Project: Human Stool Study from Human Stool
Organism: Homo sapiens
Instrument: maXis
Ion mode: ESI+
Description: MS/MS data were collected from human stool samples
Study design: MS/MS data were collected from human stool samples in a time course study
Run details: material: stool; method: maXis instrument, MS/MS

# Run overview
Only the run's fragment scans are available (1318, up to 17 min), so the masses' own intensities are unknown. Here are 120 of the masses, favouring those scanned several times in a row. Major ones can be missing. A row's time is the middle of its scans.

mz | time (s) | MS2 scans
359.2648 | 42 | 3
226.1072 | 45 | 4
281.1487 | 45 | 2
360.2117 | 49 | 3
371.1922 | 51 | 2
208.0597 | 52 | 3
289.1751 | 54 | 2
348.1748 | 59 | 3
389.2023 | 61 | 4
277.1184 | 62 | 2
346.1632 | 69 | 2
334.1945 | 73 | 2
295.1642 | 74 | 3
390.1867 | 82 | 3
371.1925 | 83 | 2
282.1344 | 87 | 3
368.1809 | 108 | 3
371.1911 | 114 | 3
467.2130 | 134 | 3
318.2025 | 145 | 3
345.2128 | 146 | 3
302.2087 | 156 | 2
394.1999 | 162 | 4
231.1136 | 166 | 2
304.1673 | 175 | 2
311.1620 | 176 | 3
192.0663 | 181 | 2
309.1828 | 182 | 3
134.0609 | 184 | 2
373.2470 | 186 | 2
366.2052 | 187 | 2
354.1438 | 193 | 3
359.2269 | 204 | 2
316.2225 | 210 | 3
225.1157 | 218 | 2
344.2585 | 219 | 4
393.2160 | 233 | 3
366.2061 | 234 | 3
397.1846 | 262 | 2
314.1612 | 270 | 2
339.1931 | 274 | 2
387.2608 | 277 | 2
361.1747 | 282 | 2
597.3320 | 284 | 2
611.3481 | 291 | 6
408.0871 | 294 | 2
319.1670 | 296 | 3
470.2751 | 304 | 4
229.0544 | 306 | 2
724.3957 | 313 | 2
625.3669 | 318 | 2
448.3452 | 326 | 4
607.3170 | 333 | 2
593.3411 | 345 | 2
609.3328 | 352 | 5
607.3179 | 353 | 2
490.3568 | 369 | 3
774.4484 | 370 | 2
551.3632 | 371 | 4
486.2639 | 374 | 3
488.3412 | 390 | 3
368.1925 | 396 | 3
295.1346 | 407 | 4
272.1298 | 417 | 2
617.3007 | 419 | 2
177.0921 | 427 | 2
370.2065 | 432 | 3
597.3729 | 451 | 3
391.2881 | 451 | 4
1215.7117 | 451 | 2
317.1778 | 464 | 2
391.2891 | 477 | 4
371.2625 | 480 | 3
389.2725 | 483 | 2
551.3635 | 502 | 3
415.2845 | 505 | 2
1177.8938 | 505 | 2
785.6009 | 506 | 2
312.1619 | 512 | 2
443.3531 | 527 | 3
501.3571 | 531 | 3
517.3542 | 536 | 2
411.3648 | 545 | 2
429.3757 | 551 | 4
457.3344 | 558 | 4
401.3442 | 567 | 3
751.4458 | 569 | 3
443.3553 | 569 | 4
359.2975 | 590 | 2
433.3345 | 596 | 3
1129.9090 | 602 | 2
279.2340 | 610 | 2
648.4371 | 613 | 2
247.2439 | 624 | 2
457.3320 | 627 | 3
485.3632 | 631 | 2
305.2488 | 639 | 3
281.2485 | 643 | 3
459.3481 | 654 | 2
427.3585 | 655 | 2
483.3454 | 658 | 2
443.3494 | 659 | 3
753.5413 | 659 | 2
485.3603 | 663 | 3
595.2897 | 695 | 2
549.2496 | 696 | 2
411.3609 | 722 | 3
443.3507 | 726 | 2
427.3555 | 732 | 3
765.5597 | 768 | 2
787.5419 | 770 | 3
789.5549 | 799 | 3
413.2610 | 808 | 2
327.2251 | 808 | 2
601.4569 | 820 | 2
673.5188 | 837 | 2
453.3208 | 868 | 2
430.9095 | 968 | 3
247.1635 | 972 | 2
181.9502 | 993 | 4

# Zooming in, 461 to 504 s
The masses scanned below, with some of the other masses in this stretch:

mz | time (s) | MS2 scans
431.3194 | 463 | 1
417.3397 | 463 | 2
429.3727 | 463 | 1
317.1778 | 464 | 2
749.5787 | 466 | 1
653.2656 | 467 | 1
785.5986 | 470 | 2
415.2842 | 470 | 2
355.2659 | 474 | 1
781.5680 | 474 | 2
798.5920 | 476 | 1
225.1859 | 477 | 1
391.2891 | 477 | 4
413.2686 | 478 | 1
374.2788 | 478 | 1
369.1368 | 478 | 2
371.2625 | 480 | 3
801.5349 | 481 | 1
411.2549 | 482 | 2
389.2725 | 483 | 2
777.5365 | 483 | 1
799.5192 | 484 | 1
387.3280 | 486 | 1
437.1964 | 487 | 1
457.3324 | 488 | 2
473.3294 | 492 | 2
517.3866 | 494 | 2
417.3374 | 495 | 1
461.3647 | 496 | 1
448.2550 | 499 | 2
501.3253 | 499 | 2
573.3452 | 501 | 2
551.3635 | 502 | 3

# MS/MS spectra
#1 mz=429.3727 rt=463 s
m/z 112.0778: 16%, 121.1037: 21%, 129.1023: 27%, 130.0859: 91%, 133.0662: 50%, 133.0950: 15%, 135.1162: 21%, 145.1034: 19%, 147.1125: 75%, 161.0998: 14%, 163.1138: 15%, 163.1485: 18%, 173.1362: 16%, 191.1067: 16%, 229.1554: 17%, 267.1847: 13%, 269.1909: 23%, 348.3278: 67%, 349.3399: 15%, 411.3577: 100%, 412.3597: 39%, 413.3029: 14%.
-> Tentative formulas, best first: C24H49N2O4+, score 0.58. Top candidate: [M+H]+ of C24H48N2O4. Under C24H49N2O4+: fragments: 411.3577 C24H47N2O3+, 348.3278 C23H42NO+, 229.1554 C11H21N2O3+, 191.1067 C12H15O2+, 163.1485 C12H19+, 147.1125 C6H15N2O2+, 133.0662 C9H9O+, 130.0859 C6H12NO2+, 129.1023 C6H13N2O+.

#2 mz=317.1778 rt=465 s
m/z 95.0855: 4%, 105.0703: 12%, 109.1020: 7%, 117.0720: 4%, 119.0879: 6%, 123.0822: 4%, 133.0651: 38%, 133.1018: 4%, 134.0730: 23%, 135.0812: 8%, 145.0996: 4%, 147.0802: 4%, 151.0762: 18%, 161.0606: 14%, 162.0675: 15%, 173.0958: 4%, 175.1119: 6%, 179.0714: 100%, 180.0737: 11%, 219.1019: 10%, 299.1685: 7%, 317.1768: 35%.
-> C19H25O4+; most likely C19H24O4 as [M+H]+. No structure assigned.
Fragment ions:
m/z 317.1768 precursor
m/z 219.1019 C13H15O3+ loss of C6H10O
m/z 179.0714 C10H11O3+ loss of C9H14O
m/z 175.1119 C12H15O+ loss of C7H10O3
m/z 173.0958 C12H13O+ loss of C7H12O3
m/z 162.0675 C10H10O2+•
m/z 161.0606 C10H9O2+ loss of C9H16O2
m/z 151.0762 C9H11O2+ loss of C10H14O2
m/z 135.0812 C9H11O+ loss of C10H14O3
m/z 134.0730 C9H10O+•
m/z 133.1018 C10H13+ loss of C9H12O4
m/z 133.0651 C9H9O+ loss of C10H16O3
m/z 109.1020 C8H13+
m/z 105.0703 C8H9+
m/z 95.0855 C7H11+

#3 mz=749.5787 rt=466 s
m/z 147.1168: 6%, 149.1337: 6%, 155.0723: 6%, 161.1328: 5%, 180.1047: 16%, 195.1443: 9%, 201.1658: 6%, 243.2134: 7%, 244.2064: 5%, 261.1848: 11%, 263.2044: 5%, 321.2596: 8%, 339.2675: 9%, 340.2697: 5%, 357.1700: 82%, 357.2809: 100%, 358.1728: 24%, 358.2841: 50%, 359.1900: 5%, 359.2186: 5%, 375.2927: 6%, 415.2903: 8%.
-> Ion formula probably C48H77O6+.
Fragment ions:
m/z 375.2927 C24H39O3+
m/z 357.2809 C24H37O2+
m/z 357.1700 C21H25O5+
m/z 339.2675 C24H35O+
m/z 321.2596 C24H33+
m/z 261.1848 C17H25O2+
m/z 201.1658 C15H21+
m/z 161.1328 C12H17+
m/z 149.1337 C11H17+
m/z 147.1168 C11H15+

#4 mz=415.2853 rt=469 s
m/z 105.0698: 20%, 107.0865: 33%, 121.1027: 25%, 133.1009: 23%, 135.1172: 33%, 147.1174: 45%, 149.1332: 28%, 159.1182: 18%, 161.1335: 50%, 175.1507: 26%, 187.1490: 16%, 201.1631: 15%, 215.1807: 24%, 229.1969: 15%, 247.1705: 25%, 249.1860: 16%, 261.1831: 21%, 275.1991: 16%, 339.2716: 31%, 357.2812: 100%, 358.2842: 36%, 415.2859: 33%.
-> ChenoDeoxyCholic acid, CC(CCC(=O)O)C1CCC2C3C(O)CC4CC(O)CCC4(C)C3CCC12C or a close isomer (C24H40O4, [M+Na]+). Class: Steroids and steroid derivatives.
Fragment ions:
m/z 415.2859 precursor
m/z 357.2812 C24H37O2+
m/z 339.2716 C24H35O+
m/z 275.1991 C16H28NaO2+ loss of C8H12O2
m/z 261.1831 C15H26NaO2+ loss of C9H14O2
m/z 249.1860 C16H25O2+ loss of C8H15NaO2
m/z 247.1705 C16H23O2+ loss of C8H17NaO2
m/z 229.1969 C17H25+ loss of C7H15NaO4
m/z 215.1807 C16H23+
m/z 187.1490 C14H19+
m/z 161.1335 C12H17+
m/z 159.1182 C12H15+
m/z 149.1332 C11H17+
m/z 147.1174 C11H15+
m/z 135.1172 C10H15+
m/z 133.1009 C10H13+
m/z 121.1027 C9H13+
m/z 107.0865 C8H11+
m/z 105.0698 C8H9+

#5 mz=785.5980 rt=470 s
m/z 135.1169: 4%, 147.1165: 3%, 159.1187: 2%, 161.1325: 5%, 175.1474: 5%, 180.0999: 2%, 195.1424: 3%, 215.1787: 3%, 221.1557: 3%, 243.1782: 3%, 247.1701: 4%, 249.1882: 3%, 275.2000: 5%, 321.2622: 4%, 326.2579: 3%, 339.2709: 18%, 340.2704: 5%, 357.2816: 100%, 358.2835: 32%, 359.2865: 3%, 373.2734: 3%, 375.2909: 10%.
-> Elutes with scan 4, and together they fit one molecule, C24H40O4, as [M+Na]+ there and [2M+H]+ here. The ion is then C48H81O8+.
Fragment ions:
m/z 375.2909 C24H39O3+
m/z 357.2816 C24H37O2+
m/z 339.2709 C24H35O+
m/z 275.2000 C18H27O2+
m/z 247.1701 C16H23O2+
m/z 161.1325 C12H17+

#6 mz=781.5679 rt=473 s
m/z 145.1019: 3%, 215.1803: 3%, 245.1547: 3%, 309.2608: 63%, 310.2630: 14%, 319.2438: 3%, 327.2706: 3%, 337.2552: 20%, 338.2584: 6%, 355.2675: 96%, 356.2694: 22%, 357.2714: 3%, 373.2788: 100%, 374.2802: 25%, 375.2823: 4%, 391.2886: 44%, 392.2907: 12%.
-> The ion is C48H77O8+. This ion alone may not settle the call. Some main peaks are unassigned, so the spectrum may be mixed.

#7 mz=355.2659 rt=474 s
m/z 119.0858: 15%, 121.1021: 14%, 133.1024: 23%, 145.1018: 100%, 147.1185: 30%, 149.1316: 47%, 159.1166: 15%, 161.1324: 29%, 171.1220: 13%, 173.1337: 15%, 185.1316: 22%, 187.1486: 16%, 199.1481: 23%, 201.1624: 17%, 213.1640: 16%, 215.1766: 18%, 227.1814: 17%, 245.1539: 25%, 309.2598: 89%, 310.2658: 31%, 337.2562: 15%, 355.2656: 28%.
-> The ion is C24H35O2+. Class: Steroids and steroid derivatives. May be an in-source fragment.
Fragment ions:
m/z 355.2656 precursor
m/z 337.2562 C24H33O+ loss of H2O
m/z 309.2598 C23H33+ loss of CH2O2
m/z 245.1539 C16H21O2+ loss of C8H14
m/z 227.1814 C17H23+ loss of C7H12O2
m/z 213.1640 C16H21+ loss of C8H14O2
m/z 199.1481 C15H19+ loss of C9H16O2
m/z 187.1486 C14H19+ loss of C10H16O2
m/z 173.1337 C13H17+ loss of C11H18O2
m/z 161.1324 C12H17+ loss of C12H18O2
m/z 159.1166 C12H15+ loss of C12H20O2
m/z 147.1185 C11H15+
m/z 145.1018 C11H13+
m/z 133.1024 C10H13+
m/z 121.1021 C9H13+
m/z 119.0858 C9H11+

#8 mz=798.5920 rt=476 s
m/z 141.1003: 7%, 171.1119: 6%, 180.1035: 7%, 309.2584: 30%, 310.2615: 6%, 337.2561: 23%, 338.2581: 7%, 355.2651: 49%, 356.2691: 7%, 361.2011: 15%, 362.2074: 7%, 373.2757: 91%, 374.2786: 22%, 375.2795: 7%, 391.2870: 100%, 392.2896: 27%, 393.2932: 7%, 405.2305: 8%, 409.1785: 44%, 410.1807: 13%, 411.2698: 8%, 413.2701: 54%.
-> [2M+NH4]+ of C24H38O4; a weak lead is 12-Ketolithocholic acid, CC(CCC(=O)O)C1CCC2C3CCC4CC(O)CCC4(C)C3CC(=O)C12C or something close to it. This ion alone may not settle the call.
Fragment ions:
m/z 413.2701 C26H37O4+
m/z 411.2698 C30H35O+
m/z 405.2305 C23H33O6+
m/z 391.2870 C24H39O4+
m/z 373.2757 C24H37O3+
m/z 361.2011 C21H29O5+
m/z 355.2651 C24H35O2+
m/z 337.2561 C24H33O+
m/z 309.2584 C23H33+
m/z 180.1035 C10H14NO2+

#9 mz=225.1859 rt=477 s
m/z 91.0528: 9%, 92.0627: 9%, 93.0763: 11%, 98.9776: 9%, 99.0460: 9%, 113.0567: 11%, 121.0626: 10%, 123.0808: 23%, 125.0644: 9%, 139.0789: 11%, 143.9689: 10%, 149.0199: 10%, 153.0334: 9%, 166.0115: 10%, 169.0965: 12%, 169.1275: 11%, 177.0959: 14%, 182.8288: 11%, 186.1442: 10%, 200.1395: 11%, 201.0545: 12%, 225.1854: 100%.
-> Ion formula probably C14H25O2+. Some main peaks are unassigned, so the spectrum may be mixed.

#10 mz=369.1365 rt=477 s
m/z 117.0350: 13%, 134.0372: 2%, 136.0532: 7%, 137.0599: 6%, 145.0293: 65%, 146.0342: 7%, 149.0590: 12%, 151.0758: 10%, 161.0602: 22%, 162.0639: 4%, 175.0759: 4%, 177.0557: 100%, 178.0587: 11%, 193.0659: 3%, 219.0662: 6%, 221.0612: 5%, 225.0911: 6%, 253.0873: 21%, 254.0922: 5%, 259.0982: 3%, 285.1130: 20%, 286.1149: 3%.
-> curcumin, C21H20O6, [M+H]+, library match (level 2). SMILES COc1cc(C=CC(=O)CC(=O)C=Cc2ccc(O)c(OC)c2)ccc1O Could also be COc1ccc(C=CC(=O)CC(=O)C=Cc2cccc(O)c2OC)cc1O.
Fragment ions:
m/z 285.1130 C17H17O4+ loss of C4H4O2
m/z 259.0982 C15H15O4+ loss of C6H6O2
m/z 253.0873 C16H13O3+ loss of C5H8O3
m/z 225.0911 C15H13O2+ loss of C6H8O4
m/z 221.0612 C15H9O2+ loss of C6H12O4
m/z 219.0662 C12H11O4+ loss of C9H10O2
m/z 193.0659 C14H9O+ loss of C7H12O5
m/z 177.0557 C10H9O3+ loss of C11H12O3
m/z 175.0759 C11H11O2+ loss of C10H10O4
m/z 161.0602 C10H9O2+
m/z 151.0758 C9H11O2+
m/z 145.0293 C9H5O2+
m/z 137.0599 C8H9O2+
m/z 117.0350 C8H5O+

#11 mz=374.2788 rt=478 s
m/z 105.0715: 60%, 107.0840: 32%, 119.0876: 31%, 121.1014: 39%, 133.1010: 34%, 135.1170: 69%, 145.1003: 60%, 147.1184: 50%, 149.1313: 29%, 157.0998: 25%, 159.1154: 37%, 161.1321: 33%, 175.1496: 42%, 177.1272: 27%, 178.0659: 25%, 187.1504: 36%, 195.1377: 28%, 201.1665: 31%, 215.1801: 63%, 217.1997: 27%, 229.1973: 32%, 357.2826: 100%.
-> Ion formula probably C24H37O3+. The selected precursor is its M+1 isotope peak.

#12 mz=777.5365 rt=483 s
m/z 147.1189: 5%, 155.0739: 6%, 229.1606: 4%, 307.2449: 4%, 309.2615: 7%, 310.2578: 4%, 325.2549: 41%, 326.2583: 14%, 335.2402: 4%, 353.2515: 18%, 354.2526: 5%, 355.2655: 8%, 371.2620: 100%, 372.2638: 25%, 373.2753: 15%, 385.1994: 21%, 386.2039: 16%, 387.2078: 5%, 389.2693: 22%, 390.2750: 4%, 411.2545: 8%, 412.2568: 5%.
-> The ion is C48H73O8+. Class: Steroids and steroid derivatives.
Fragment ions:
m/z 411.2545 C26H35O4+
m/z 389.2693 C24H37O4+
m/z 386.2039 C30H26+•
m/z 373.2753 C24H37O3+
m/z 371.2620 C24H35O3+
m/z 355.2655 C24H35O2+
m/z 335.2402 C24H31O+
m/z 325.2549 C23H33O+
m/z 307.2449 C23H31+
m/z 229.1606 C16H21O+

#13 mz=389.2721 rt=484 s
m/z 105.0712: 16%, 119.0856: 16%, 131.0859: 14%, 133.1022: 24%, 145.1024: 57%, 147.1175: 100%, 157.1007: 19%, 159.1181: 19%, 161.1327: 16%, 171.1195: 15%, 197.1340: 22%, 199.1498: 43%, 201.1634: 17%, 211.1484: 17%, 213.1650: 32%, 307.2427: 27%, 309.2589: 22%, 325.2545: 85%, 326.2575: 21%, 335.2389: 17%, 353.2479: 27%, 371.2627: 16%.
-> The ion is C24H37O4+. Class: Steroids and steroid derivatives.
Fragment ions:
m/z 353.2479 C24H33O2+ loss of 2 H2O
m/z 335.2389 C24H31O+ loss of 3 H2O
m/z 325.2545 C23H33O+ loss of CH2O2 + H2O
m/z 309.2589 C23H33+ loss of CH4O4
m/z 307.2427 C23H31+
m/z 213.1650 C16H21+ loss of C8H16O4
m/z 211.1484 C16H19+ loss of C8H18O4
m/z 201.1634 C15H21+ loss of C9H16O4
m/z 199.1498 C15H19+ loss of C9H18O4
m/z 197.1340 C15H17+ loss of C9H20O4
m/z 161.1327 C12H17+
m/z 159.1181 C12H15+
m/z 147.1175 C11H15+
m/z 145.1024 C11H13+
m/z 133.1022 C10H13+
m/z 131.0859 C10H11+
m/z 119.0856 C9H11+
m/z 105.0712 C8H9+

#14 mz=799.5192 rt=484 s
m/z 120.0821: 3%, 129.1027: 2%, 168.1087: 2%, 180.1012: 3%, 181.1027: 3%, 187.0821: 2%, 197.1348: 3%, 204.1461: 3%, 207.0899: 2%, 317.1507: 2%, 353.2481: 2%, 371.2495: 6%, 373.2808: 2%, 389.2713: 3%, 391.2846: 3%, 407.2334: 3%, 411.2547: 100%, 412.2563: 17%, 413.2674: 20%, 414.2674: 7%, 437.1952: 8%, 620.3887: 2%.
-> The ion is C48H72NaO8+.
Fragment ions:
m/z 413.2674 C24H38NaO4+

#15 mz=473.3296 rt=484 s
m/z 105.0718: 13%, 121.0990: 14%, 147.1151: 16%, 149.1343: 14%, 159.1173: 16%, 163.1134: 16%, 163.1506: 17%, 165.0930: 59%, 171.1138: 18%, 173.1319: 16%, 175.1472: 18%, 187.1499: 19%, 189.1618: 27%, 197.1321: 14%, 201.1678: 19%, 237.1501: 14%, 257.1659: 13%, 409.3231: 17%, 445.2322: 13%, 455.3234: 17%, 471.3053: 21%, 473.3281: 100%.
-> Small ions: 163.1134 C11H15O+, 159.1173 C12H15+.

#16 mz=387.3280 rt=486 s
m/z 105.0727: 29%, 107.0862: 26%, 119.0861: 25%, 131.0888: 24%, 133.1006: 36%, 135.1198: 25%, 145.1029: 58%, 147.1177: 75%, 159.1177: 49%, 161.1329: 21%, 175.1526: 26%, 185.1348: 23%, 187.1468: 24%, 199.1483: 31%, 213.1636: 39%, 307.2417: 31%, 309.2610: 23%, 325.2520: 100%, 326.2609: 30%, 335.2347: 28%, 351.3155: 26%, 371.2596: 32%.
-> Small ions: 161.1329 C12H17+, 159.1177 C12H15+, 147.1177 C11H15+, 119.0861 C9H11+, 107.0862 C8H11+.

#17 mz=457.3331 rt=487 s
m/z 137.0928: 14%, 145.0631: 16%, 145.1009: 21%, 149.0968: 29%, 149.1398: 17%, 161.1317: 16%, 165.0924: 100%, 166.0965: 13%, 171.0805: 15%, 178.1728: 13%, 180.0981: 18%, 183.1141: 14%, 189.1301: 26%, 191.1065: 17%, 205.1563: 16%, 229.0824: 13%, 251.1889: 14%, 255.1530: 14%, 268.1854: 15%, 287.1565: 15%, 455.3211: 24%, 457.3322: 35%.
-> Ion formula probably C29H45O4+. A better scan would help confirm this. Some main peaks are unassigned, so the spectrum may be mixed.

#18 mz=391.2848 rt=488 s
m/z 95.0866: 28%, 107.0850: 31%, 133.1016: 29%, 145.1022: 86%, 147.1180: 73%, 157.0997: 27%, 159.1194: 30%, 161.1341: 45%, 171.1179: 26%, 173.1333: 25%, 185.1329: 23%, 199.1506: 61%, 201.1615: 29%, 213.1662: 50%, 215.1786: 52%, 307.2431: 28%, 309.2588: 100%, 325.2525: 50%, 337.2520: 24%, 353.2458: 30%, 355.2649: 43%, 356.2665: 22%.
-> This mass peaks at the same time as that of scan 8, and together they fit one molecule, C24H38O4, as [2M+NH4]+ there and [M+H]+ here. Tentative: 12-Ketolithocholic acid (C24H38O4, [M+H]+), CC(CCC(=O)O)C1CCC2C3CCC4CC(O)CCC4(C)C3CC(=O)C12C, or a close isomer.
Fragment ions:
m/z 355.2649 C24H35O2+ loss of 2 H2O
m/z 337.2520 C24H33O+ loss of 3 H2O
m/z 309.2588 C23H33+
m/z 185.1329 C14H17+
m/z 173.1333 C13H17+
m/z 171.1179 C13H15+
m/z 161.1341 C12H17+
m/z 147.1180 C11H15+
m/z 145.1022 C11H13+
m/z 133.1016 C10H13+
m/z 107.0850 C8H11+
m/z 95.0866 C7H11+

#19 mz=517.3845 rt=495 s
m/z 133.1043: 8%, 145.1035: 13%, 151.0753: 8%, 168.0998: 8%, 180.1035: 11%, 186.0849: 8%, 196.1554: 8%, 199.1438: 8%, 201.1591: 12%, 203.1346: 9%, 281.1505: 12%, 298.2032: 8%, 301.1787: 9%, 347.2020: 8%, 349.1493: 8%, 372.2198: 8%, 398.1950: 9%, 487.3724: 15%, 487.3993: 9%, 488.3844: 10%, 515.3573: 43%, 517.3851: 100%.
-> Neutral losses: CH2O to 487.3724.

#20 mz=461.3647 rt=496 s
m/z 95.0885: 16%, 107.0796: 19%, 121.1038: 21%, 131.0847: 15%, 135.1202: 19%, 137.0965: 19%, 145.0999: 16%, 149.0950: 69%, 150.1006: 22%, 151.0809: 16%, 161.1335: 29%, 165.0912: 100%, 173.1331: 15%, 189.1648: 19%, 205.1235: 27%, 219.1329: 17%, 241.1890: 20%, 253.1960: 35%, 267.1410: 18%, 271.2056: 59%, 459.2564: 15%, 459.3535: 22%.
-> Ion formula probably C29H49O4+.

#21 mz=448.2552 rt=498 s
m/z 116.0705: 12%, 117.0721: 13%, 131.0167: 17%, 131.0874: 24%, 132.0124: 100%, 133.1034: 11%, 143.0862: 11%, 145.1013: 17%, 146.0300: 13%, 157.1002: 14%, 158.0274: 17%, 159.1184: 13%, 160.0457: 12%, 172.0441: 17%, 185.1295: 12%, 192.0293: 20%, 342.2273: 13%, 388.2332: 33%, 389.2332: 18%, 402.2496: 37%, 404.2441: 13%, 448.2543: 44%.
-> Neutral losses: CH2O2 to 402.2496, C2H4O2 to 388.2332. Small ions: 159.1184 C12H15+, 145.1013 C11H13+, 143.0862 C11H11+, 116.0705 C5H10NO2+.

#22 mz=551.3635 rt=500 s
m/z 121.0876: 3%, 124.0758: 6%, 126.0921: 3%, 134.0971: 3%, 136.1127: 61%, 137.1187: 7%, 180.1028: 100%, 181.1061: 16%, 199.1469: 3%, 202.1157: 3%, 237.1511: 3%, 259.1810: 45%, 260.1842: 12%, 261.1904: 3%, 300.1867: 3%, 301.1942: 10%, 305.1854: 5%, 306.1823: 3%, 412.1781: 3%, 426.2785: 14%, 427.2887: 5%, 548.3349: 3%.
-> Small ions: 136.1127 C9H14N+. Tentative formulas, best first: C32H47N4O4+, score 0.12.

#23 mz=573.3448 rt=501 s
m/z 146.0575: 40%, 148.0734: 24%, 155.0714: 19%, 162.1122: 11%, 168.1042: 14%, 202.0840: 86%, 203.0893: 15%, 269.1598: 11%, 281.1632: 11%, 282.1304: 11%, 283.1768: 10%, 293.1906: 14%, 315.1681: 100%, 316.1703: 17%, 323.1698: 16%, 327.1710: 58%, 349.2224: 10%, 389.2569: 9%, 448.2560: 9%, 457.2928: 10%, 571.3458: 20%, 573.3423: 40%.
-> Small ions: 155.0714 C8H11O3+.

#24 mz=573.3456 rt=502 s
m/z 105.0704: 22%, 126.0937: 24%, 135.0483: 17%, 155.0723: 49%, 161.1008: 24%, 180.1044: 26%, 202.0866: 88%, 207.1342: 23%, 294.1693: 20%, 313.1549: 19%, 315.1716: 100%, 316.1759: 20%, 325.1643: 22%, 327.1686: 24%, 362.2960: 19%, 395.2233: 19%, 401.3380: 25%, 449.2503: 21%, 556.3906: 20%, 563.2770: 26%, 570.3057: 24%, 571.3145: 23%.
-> Small ions: 105.0704 C8H9+.

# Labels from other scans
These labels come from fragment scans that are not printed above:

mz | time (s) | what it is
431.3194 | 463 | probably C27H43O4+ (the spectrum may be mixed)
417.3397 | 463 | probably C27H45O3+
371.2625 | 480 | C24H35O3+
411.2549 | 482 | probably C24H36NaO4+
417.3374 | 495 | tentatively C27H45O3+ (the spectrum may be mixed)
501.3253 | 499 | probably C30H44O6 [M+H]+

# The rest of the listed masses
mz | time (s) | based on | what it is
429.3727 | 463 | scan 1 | no label
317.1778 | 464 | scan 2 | probably C19H24O4 [M+H]+
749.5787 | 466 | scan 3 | tentatively C48H77O6+
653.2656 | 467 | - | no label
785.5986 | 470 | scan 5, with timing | probably [2M+H]+ of the molecule that gives 415.2842 (ChenoDeoxyCholic acid or an isomer)
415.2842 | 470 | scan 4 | ChenoDeoxyCholic acid or an isomer, C24H40O4 [M+Na]+
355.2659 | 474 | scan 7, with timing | probably [M+H-2H2O]+ of the molecule that gives 391.2891 (tentatively 12-Ketolithocholic acid or an isomer)
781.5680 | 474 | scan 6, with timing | probably [2M+H]+ of the molecule that gives 391.2891 (tentatively 12-Ketolithocholic acid or an isomer)
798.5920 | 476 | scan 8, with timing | probably [2M+NH4]+ of the molecule that gives 391.2891 (tentatively 12-Ketolithocholic acid or an isomer)
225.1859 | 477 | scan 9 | tentatively C14H25O2+ (the spectrum may be mixed)
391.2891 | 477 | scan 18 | tentatively 12-Ketolithocholic acid or an isomer, C24H38O4 [M+H]+
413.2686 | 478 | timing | probably [M+Na]+ of the molecule that gives 391.2891 (tentatively 12-Ketolithocholic acid or an isomer)
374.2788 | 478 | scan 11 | perhaps an isotope peak of C24H37O3+
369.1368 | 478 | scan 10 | putatively curcumin or an isomer, C21H20O6 [M+H]+
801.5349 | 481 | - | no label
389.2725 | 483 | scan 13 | C24H37O4+
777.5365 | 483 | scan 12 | C48H73O8+
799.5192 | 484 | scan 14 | C48H72NaO8+
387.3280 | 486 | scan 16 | no label
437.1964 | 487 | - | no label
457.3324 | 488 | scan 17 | tentatively C29H45O4+ (the spectrum may be mixed)
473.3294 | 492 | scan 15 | no label
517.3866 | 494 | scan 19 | no label
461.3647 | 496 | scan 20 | tentatively C29H49O4+
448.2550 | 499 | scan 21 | no label
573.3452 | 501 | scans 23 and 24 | no label
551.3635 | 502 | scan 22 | no label

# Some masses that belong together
- At 470 s, 2 masses probably come from one molecule, ChenoDeoxyCholic acid or an isomer (C24H40O4): 415.2842 [M+Na]+ and 785.5986 [2M+H]+.
- At 477 s, 5 masses probably come from one molecule, tentatively 12-Ketolithocholic acid or an isomer (C24H38O4): 391.2891 [M+H]+, 413.2686 [M+Na]+, 355.2659 [M+H-2H2O]+, 781.5680 [2M+H]+ and 798.5920 [2M+NH4]+.